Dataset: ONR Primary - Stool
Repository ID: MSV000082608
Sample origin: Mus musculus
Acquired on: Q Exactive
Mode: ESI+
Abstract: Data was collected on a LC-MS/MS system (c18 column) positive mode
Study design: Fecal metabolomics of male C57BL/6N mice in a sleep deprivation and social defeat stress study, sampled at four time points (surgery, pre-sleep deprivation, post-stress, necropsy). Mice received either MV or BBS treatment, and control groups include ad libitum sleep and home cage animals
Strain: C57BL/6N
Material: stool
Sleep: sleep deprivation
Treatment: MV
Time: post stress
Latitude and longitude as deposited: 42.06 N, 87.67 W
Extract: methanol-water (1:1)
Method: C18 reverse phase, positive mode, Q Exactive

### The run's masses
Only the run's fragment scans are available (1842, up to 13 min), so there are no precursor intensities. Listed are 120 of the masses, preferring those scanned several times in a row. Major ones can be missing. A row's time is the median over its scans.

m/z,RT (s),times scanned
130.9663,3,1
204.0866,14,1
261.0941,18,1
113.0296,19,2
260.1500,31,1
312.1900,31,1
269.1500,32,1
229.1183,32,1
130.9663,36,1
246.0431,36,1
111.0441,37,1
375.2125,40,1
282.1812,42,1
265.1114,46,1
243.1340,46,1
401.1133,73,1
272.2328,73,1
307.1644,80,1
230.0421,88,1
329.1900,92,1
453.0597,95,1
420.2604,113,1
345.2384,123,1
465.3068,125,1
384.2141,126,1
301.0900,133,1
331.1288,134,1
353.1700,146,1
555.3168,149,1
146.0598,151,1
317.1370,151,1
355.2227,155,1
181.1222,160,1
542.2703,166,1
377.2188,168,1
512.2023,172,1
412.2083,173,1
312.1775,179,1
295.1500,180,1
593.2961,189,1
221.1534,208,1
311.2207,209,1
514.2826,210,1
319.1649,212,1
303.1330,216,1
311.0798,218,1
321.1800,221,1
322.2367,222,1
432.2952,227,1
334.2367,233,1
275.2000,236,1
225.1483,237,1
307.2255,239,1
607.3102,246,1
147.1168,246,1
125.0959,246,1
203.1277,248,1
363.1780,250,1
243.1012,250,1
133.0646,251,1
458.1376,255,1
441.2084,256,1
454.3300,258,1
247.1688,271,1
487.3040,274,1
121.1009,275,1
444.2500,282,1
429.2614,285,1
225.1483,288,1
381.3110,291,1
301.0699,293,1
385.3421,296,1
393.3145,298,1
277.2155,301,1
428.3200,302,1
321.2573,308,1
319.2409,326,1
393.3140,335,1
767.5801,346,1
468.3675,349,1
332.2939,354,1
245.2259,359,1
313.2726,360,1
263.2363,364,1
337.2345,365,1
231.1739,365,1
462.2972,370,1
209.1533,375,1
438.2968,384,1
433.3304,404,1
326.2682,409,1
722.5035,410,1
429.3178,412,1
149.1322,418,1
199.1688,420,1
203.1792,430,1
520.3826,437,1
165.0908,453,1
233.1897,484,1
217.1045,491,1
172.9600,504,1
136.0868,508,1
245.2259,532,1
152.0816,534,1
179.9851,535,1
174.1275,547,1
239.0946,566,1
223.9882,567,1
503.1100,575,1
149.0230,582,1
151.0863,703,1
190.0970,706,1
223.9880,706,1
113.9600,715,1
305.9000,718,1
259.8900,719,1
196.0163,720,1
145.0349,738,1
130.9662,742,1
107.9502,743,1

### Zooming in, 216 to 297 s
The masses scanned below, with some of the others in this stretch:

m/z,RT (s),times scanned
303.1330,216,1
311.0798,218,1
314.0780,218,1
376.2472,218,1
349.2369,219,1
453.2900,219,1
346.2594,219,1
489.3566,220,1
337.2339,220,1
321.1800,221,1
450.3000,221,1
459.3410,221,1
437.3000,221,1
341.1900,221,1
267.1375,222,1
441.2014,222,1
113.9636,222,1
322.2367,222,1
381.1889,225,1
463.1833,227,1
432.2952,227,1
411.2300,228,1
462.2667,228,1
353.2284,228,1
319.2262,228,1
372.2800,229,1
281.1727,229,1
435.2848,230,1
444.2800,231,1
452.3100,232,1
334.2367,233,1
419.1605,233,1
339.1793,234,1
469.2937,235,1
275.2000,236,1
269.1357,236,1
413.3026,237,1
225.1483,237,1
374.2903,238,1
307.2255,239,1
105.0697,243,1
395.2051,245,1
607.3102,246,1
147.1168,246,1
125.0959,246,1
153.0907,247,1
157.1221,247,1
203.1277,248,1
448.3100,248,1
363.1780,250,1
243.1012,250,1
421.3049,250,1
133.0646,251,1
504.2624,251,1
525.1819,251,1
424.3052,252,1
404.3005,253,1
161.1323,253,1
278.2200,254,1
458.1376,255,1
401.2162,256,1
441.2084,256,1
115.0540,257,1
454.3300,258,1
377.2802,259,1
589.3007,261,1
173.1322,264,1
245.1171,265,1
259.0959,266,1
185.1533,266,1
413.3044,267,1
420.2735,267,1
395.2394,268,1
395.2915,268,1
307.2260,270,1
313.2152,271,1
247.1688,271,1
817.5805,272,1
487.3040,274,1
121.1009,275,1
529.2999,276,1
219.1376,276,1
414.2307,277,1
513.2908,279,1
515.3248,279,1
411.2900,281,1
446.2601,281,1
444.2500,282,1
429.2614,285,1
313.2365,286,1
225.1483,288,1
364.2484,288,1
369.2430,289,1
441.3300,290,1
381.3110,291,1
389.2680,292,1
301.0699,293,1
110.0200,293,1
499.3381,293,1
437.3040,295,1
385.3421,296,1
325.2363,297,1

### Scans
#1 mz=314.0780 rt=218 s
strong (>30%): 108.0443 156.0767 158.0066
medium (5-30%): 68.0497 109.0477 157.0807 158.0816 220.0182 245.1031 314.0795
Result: Fragments with one fitting formula: 158.0816 C7H12NO3+, 156.0767 C6H10N3O2+, 108.0443 C6H6NO+, 68.0497 C4H6N+.

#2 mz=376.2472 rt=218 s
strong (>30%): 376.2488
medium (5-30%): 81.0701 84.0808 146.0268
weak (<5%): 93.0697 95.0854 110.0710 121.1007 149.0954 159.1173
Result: Tentative composition C22H34NO4+.
Peaks: 81.0701 C6H9+; 84.0808 C5H10N+; 93.0697 C7H9+; 95.0854 C7H11+; 121.1007 C9H13+; 149.0954 C10H13O+; 159.1173 C12H15+; 376.2488 precursor

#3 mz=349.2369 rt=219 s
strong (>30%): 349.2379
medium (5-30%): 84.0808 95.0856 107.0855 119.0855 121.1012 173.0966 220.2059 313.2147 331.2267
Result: Mass differences fit H2O to 331.2267. Fragments with one fitting formula: 121.1012 C9H13+, 119.0855 C9H11+, 107.0855 C8H11+, 95.0856 C7H11+, 84.0808 C5H10N+.

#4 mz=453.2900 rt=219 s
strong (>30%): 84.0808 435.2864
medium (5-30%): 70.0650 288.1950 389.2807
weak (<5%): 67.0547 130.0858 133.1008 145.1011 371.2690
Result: Fragments with one fitting formula: 84.0808 C5H10N+, 70.0650 C4H8N+.

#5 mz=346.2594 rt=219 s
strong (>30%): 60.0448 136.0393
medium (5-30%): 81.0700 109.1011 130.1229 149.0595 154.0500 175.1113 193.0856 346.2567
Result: Tentative composition C18H36NO5+. This scan alone may not settle the call.
Peaks: 60.0448 C2H6NO+; 81.0700 C6H9+; 109.1011 C8H13+; 130.1229 C7H16NO+; 136.0393 C7H6NO2+; 149.0595 C9H9O2+; 154.0500 C7H8NO3+; 175.1113 C12H15O+; 346.2567 precursor

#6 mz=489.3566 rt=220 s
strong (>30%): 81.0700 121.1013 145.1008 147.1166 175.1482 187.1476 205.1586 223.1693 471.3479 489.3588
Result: Mass differences fit H2O to 471.3479. Fragments with one fitting formula: 147.1166 C11H15+, 145.1008 C11H13+, 121.1013 C9H13+, 81.0700 C6H9+.

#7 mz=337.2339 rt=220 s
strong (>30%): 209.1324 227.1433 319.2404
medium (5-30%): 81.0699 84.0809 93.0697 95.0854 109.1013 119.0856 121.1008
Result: Fragments with one fitting formula: 121.1008 C9H13+, 119.0856 C9H11+, 109.1013 C8H13+, 95.0854 C7H11+, 93.0697 C7H9+, 84.0809 C5H10N+, 81.0699 C6H9+.

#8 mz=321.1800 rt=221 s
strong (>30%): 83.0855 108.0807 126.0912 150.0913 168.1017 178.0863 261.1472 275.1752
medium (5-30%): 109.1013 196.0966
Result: C17H25N2O4+; most likely C17H24N2O4 as [M+H]+. No structure assigned. This scan alone may not settle the call.
Peaks: 83.0855 C6H11+; 108.0807 C7H10N+; 109.1013 C8H13+; 126.0912 C7H12NO+; 150.0913 C9H12NO+; 168.1017 C9H14NO2+; 178.0863 C10H12NO2+; 196.0966 C10H14NO3+; 261.1472 C16H21O3+ (CH4N2O lost); 275.1752 C16H23N2O2+ (CH2O2 lost)

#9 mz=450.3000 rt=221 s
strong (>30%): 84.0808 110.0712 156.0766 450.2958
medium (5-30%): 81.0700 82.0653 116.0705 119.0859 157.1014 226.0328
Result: Fragments with one fitting formula: 157.1014 C12H13+, 156.0766 C6H10N3O2+, 119.0859 C9H11+, 116.0705 C5H10NO2+, 110.0712 C5H8N3+, 84.0808 C5H10N+, 82.0653 C5H8N+, 81.0700 C6H9+.

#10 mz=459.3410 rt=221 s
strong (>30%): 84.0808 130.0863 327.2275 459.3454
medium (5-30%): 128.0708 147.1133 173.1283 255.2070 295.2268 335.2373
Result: C24H47N2O6+; most likely C24H46N2O6 as [M+H]+. No structure assigned. Likely class: Carboxylic acids and derivatives.
Peaks: 84.0808 C5H10N+; 128.0708 C6H10NO2+; 130.0863 C6H12NO2+; 147.1133 C6H15N2O2+; 173.1283 C8H17N2O2+; 255.2070 C14H27N2O2+; 295.2268 C18H31O3+; 327.2275 C17H31N2O4+; 459.3454 precursor

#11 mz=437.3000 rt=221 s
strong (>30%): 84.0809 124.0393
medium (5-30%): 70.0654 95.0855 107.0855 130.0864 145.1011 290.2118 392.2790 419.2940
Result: Mass differences fit CH3NO to 392.2790. Fragments with one fitting formula: 145.1011 C11H13+, 130.0864 C6H12NO2+, 124.0393 C6H6NO2+, 107.0855 C8H11+, 95.0855 C7H11+, 84.0809 C5H10N+, 70.0654 C4H8N+.

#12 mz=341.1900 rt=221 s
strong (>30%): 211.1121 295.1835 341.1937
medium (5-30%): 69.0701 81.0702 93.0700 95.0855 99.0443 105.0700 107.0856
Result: Fragments with one fitting formula: 107.0856 C8H11+, 105.0700 C8H9+, 99.0443 C5H7O2+, 95.0855 C7H11+, 93.0700 C7H9+, 81.0702 C6H9+, 69.0701 C5H9+. Formula candidates: C17H29N2O3S+, score 0.38.

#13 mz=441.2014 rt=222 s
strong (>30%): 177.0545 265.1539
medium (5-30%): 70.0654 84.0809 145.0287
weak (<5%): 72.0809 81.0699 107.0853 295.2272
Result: [M+H]+ of C24H28N2O6, probably Diferuloyl putrescine, COc1cc(C=CC(=O)NCCCCNC(=O)C=Cc2ccc(O)c(OC)c2)ccc1O.
Ranked candidates for C24H28N2O6 [M+H]+: Diferuloyl putrescine, COc1cc(C=CC(=O)NCCCCNC(=O)C=Cc2ccc(O)c(OC)c2)ccc1O 90%; not listed 10%
Peaks: 70.0654 C4H8N+; 72.0809 C4H10N+; 81.0699 C6H9+; 84.0809 C5H10N+; 107.0853 C8H11+; 145.0287 C9H5O2+; 177.0545 C10H9O3+ feruloyl acylium; 265.1539 C14H21N2O3+

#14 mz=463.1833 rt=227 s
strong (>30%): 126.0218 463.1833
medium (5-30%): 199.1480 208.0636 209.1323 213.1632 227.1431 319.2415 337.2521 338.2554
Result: [M+Na]+ of C24H28N2O6, probably Diferuloyl putrescine, COc1cc(C=CC(=O)NCCCCNC(=O)C=Cc2ccc(O)c(OC)c2)ccc1O. Likely class: Cinnamic acids and derivatives. This ion alone may not settle the call.
Peaks: 199.1480 C15H19+; 208.0636 C13H8N2O+•; 209.1323 C16H17+; 213.1632 C16H21+; 227.1431 C16H19O+; 463.1833 precursor

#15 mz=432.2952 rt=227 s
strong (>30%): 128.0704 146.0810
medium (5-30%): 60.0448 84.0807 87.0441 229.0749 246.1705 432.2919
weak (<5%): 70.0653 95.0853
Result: Tentative composition C22H42NO7+. This scan alone may not settle the call.
Peaks: 60.0448 C2H6NO+; 70.0653 C4H8N+; 84.0807 C5H10N+; 87.0441 C4H7O2+; 95.0853 C7H11+; 128.0704 C6H10NO2+; 146.0810 C6H12NO3+; 246.1705 C12H24NO4+; 432.2919 precursor

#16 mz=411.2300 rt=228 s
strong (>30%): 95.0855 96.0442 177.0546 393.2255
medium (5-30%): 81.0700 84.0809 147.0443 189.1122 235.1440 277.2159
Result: Fragments with one fitting formula: 96.0442 C5H6NO+, 95.0855 C7H11+, 84.0809 C5H10N+, 81.0700 C6H9+.

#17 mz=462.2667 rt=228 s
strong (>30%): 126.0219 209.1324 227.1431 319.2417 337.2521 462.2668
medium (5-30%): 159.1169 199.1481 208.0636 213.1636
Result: Tentative composition C26H40NO4S+.
Peaks: 126.0219 C2H8NO3S+; 159.1169 C12H15+; 199.1481 C15H19+; 208.0636 C7H14NO4S+; 209.1324 C16H17+; 213.1636 C16H21+; 227.1431 C16H19O+; 319.2417 C24H31+; 337.2521 C24H33O+; 462.2668 precursor

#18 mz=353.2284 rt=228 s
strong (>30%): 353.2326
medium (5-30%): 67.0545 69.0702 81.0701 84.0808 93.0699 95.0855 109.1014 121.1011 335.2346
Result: Fragments with one fitting formula: 121.1011 C9H13+, 109.1014 C8H13+, 95.0855 C7H11+, 93.0699 C7H9+, 84.0808 C5H10N+, 81.0701 C6H9+, 69.0702 C5H9+, 67.0545 C5H7+.

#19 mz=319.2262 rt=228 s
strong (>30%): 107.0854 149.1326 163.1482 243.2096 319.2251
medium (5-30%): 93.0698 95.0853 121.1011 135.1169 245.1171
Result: Fragments with one fitting formula: 163.1482 C12H19+, 149.1326 C11H17+, 135.1169 C10H15+, 121.1011 C9H13+, 107.0854 C8H11+, 95.0853 C7H11+, 93.0698 C7H9+.

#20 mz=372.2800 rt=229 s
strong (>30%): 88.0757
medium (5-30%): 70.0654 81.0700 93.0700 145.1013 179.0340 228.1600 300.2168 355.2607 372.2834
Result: Fragments with one fitting formula: 145.1013 C11H13+, 93.0700 C7H9+, 88.0757 C4H10NO+, 81.0700 C6H9+, 70.0654 C4H8N+.

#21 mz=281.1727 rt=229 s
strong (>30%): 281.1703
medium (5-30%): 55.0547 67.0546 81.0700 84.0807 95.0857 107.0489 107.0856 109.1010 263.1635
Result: Mass differences fit H2O to 263.1635. Formula candidates: C10H26N4O3P+, score 0.58. The first would be C10H25N4O3P as [M+H]+. If C10H26N4O3P+: assigned product ions: 109.1010 C8H13+, 107.0856 C8H11+, 95.0857 C7H11+, 84.0807 C5H10N+, 81.0700 C6H9+, 67.0546 C5H7+, 55.0547 C4H7+.

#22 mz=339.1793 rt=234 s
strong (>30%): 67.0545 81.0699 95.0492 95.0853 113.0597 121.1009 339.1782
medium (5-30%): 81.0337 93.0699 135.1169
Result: Precursor ion composition C18H27O6+; no structure assigned.
Peaks: 67.0545 C5H7+; 81.0337 C5H5O+; 81.0699 C6H9+; 93.0699 C7H9+; 95.0492 C6H7O+; 95.0853 C7H11+; 113.0597 C6H9O2+; 121.1009 C9H13+; 135.1169 C10H15+; 339.1782 precursor

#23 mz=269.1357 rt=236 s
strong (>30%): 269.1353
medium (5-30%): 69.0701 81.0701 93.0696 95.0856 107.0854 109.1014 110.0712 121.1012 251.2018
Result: Fragments with one fitting formula: 110.0712 C5H8N3+, 109.1014 C8H13+, 107.0854 C8H11+, 95.0856 C7H11+, 93.0696 C7H9+, 81.0701 C6H9+, 69.0701 C5H9+.

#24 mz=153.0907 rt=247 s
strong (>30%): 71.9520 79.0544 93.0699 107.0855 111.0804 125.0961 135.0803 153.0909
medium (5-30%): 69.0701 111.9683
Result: Composition C9H13O2+; not identified further.
Peaks: 69.0701 C5H9+ (C4H4O2 lost); 79.0544 C6H7+ (C3H6O2 lost); 93.0699 C7H9+ (C2H4O2 lost); 107.0855 C8H11+ (CH2O2 lost); 111.0804 C7H11O+ (C2H2O lost); 125.0961 C8H13O+ (CO lost); 135.0803 C9H11O+ (H2O lost); 153.0909 precursor

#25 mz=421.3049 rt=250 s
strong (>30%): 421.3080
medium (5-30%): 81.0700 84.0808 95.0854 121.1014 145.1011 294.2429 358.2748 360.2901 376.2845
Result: Tentative composition C24H41N2O4+.
Peaks: 81.0700 C6H9+; 84.0808 C5H10N+; 95.0854 C7H11+; 121.1014 C9H13+; 145.1011 C11H13+; 294.2429 C18H32NO2+; 358.2748 C23H36NO2+ (CH5NO2 lost); 360.2901 C23H38NO2+ (CH3NO2 lost); 376.2845 C23H38NO3+ (CH3NO lost); 421.3080 precursor

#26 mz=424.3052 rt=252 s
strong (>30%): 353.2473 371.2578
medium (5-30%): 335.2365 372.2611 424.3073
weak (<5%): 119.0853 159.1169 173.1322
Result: Formula C24H38O5, ion [M+NH4]+. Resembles 3-Dehydrocholic acid (CC(CCC(=O)O)C1CCC2C3C(O)CC4CC(=O)CCC4(C)C3CC(O)C12C) but not peak for peak; possibly an isomer.
Peaks: 119.0853 C9H11+; 159.1169 C12H15+; 173.1322 C13H17+; 335.2365 C24H31O+; 353.2473 C24H33O2+; 371.2578 C24H35O3+ (2 H2O + NH3 lost); 424.3073 precursor

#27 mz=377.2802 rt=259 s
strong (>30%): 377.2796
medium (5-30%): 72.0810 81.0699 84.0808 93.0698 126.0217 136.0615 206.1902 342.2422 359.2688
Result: Tentative composition C22H37N2O3+.
Peaks: 72.0810 C4H10N+; 81.0699 C6H9+; 84.0808 C5H10N+; 93.0698 C7H9+; 206.1902 C14H24N+; 342.2422 C22H32NO2+ (H2O + NH3 lost); 359.2688 C22H35N2O2+ (H2O lost); 377.2796 precursor

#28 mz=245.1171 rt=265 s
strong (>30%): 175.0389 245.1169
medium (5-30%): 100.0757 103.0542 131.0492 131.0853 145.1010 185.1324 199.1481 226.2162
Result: Composition C15H17O3+; not identified further.
Peaks: 103.0542 C8H7+; 131.0492 C9H7O+; 131.0853 C10H11+; 145.1010 C11H13+; 175.0389 C10H7O3+ (C5H10 lost); 245.1169 precursor

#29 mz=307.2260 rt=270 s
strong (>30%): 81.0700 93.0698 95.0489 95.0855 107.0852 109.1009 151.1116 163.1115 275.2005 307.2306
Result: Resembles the [M+H-H2O]+ spectrum of FA 18:3;O2 (m/z 293.2111); the precursor differs by +CH2. That gives C19H31O3+. Most simply one more CH2 (methylated form or homolog), position undetermined. The link is tentative.
Peaks: 81.0700 C6H9+; 93.0698 C7H9+; 95.0489 C6H7O+; 95.0855 C7H11+; 107.0852 C8H11+; 109.1009 C8H13+; 151.1116 C10H15O+; 163.1115 C11H15O+; 275.2005 C18H27O2+ (CH4O lost)

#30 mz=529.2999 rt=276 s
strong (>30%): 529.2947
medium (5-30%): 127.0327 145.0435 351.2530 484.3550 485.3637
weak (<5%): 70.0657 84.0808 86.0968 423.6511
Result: Fragments with one fitting formula: 86.0968 C5H12N+, 84.0808 C5H10N+, 70.0657 C4H8N+.

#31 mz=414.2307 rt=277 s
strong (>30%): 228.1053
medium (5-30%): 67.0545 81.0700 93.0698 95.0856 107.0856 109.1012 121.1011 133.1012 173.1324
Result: Level 4: C21H35NO5S | [M+H]+.
Peaks: 67.0545 C5H7+; 81.0700 C6H9+; 93.0698 C7H9+; 95.0856 C7H11+; 107.0856 C8H11+; 109.1012 C8H13+; 121.1011 C9H13+; 133.1012 C10H13+; 173.1324 C13H17+; 228.1053 C11H18NO2S+

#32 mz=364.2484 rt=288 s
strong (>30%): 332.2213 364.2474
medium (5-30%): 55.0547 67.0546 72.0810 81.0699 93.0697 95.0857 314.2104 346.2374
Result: Composition C21H34NO4+; not identified further.
Peaks: 55.0547 C4H7+; 67.0546 C5H7+; 72.0810 C4H10N+; 81.0699 C6H9+; 93.0697 C7H9+; 95.0857 C7H11+; 314.2104 C20H28NO2+; 332.2213 C20H30NO3+ (CH4O lost); 346.2374 C21H32NO3+ (H2O lost); 364.2474 precursor

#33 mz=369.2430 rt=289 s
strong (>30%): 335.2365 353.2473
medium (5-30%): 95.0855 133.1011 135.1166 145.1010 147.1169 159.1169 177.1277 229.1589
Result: Level 3: related to the [M+H-H2O]+ ion of a known compound, CC(CCC(=O)O)C1CCC2C3C(=O)CC4CC(=O)CCC4(C)C3CCC12C, with -H2 (-2.0157 Da). Ion formula C24H33O3+. Treat the relationship as a lead only.
Peaks: 133.1011 C10H13+; 135.1166 C10H15+; 145.1010 C11H13+; 147.1169 C11H15+; 159.1169 C12H15+; 177.1277 C12H17O+; 229.1589 C16H21O+

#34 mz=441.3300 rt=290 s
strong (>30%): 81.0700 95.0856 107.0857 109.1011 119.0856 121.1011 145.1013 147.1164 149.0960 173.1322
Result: Fragments with one fitting formula: 173.1322 C13H17+, 149.0960 C10H13O+, 147.1164 C11H15+, 145.1013 C11H13+, 121.1011 C9H13+, 119.0856 C9H11+, 109.1011 C8H13+, 107.0857 C8H11+, 95.0856 C7H11+, 81.0700 C6H9+. Formula candidates: C24H45N2O5+, score 0.27.

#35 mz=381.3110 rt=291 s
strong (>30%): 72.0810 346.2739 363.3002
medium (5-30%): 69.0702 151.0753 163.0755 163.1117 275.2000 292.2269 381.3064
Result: C22H41N2O3+; most likely C22H40N2O3 as [M+H]+. No structure assigned.
Peaks: 69.0702 C5H9+; 72.0810 C4H10N+; 151.0753 C9H11O2+; 163.0755 C10H11O2+; 163.1117 C11H15O+; 292.2269 C18H30NO2+ (C4H11NO lost); 346.2739 C22H36NO2+ (H2O + NH3 lost); 363.3002 C22H39N2O2+ (H2O lost); 381.3064 precursor

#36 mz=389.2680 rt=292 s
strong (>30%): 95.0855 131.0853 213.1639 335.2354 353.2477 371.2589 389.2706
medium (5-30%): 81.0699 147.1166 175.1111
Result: Level 3: C24H36O4 | [M+H]+ | CC(CCC(=O)O)C1CCC2C3C(=O)CC4CC(=O)CCC4(C)C3CCC12C or isomer The spectrum does not separate it from CC(CCC(=O)O)C1CCC2C3CC(=O)C4CC(=O)CCC4(C)C3CCC12C.
Peaks: 81.0699 C6H9+; 95.0855 C7H11+; 131.0853 C10H11+; 147.1166 C11H15+; 175.1111 C12H15O+; 213.1639 C16H21+; 353.2477 C24H33O2+ (2 H2O lost); 371.2589 C24H35O3+ (H2O lost); 389.2706 precursor

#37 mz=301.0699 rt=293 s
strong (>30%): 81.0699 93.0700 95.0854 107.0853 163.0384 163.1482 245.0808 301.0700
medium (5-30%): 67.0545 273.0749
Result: Composition C16H13O6+; not identified further.

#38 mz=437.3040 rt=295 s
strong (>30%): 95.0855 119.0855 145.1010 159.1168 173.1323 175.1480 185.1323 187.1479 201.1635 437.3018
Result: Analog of Dysolenticin B (CC(C)=CC1C=C(C2CCC3(C)C4=CCC5C(C)(C)C(=O)CCC5(C)C4CCC23C)C(=O)O1); mass difference -14.0157, -CH2. Ion C29H41O3+, neutral C29H40O3. The scaffold is a hypothesis.
Peaks: 119.0855 C9H11+; 145.1010 C11H13+; 159.1168 C12H15+; 173.1323 C13H17+; 175.1480 C13H19+; 185.1323 C14H17+; 187.1479 C14H19+; 201.1635 C15H21+; 437.3018 precursor

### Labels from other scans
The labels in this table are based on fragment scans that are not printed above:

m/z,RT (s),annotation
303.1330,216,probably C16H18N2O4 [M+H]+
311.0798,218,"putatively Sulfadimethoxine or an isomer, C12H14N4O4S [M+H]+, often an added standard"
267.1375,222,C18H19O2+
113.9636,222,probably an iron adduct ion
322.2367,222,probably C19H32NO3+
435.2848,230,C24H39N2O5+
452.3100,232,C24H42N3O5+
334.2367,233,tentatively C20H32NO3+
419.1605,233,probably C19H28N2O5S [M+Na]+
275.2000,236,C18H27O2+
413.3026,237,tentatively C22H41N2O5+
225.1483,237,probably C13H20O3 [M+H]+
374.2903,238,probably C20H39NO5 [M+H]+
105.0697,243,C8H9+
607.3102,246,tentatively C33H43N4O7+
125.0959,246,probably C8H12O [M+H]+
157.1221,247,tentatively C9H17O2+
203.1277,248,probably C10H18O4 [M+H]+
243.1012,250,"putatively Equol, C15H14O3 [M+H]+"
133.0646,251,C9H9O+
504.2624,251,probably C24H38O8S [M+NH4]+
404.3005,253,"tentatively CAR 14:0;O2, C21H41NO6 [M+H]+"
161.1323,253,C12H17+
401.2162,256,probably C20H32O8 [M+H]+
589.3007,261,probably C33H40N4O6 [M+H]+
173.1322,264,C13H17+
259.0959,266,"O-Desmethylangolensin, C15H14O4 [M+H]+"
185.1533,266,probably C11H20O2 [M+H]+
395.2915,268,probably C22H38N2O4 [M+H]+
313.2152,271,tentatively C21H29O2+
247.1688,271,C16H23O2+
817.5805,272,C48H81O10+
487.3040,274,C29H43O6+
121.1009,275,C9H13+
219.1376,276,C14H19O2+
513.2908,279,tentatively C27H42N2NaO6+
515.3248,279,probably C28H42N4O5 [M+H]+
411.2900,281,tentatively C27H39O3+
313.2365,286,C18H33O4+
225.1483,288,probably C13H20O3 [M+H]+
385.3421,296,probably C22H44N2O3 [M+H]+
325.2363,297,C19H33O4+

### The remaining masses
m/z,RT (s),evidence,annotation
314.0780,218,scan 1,unassigned
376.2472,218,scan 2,tentatively C22H34NO4+
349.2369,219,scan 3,unassigned
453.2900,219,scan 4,unassigned
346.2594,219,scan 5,tentatively C18H36NO5+
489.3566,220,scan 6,unassigned
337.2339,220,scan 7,unassigned
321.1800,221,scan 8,probably C17H24N2O4 [M+H]+
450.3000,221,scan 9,unassigned
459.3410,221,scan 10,probably C24H46N2O6 [M+H]+
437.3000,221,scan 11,unassigned
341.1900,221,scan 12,unassigned
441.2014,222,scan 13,"likely Diferuloyl putrescine, C24H28N2O6 [M+H]+"
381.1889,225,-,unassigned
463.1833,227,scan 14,"likely Diferuloyl putrescine, C24H28N2O6 [M+Na]+"
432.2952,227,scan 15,tentatively C22H42NO7+
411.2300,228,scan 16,unassigned
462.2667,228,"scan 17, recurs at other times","tentatively C26H40NO4S+ (perhaps background, or a peak's tail)"
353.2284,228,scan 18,unassigned
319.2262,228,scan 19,unassigned
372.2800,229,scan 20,unassigned
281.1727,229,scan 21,unassigned
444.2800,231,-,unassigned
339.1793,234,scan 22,C18H27O6+
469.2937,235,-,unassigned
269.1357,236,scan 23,unassigned
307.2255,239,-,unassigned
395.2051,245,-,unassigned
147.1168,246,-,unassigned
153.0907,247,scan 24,C9H13O2+
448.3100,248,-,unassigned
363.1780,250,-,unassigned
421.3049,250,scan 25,tentatively C24H41N2O4+
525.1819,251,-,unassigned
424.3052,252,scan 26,"tentatively 3-Dehydrocholic acid or an isomer, C24H38O5 [M+NH4]+"
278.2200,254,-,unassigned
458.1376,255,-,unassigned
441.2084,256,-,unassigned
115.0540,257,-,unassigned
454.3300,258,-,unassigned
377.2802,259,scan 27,tentatively C22H37N2O3+
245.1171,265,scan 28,C15H17O3+
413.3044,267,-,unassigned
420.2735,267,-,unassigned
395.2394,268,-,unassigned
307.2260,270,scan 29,C19H31O3+
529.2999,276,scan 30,unassigned
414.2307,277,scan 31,probably C21H35NO5S [M+H]+
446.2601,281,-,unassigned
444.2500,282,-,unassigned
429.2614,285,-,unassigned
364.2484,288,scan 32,C21H34NO4+
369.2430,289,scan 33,C24H33O3+
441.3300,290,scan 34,unassigned
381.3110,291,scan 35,probably C22H40N2O3 [M+H]+
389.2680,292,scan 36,"tentatively CC(CCC(=O)O)C1CCC2C3C(=O)CC4CC(=O)CCC4(C)C3CCC12C or an isomer, C24H36O4 [M+H]+"
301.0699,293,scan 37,probably C16H13O6+
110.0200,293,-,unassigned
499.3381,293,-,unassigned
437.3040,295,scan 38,C29H41O3+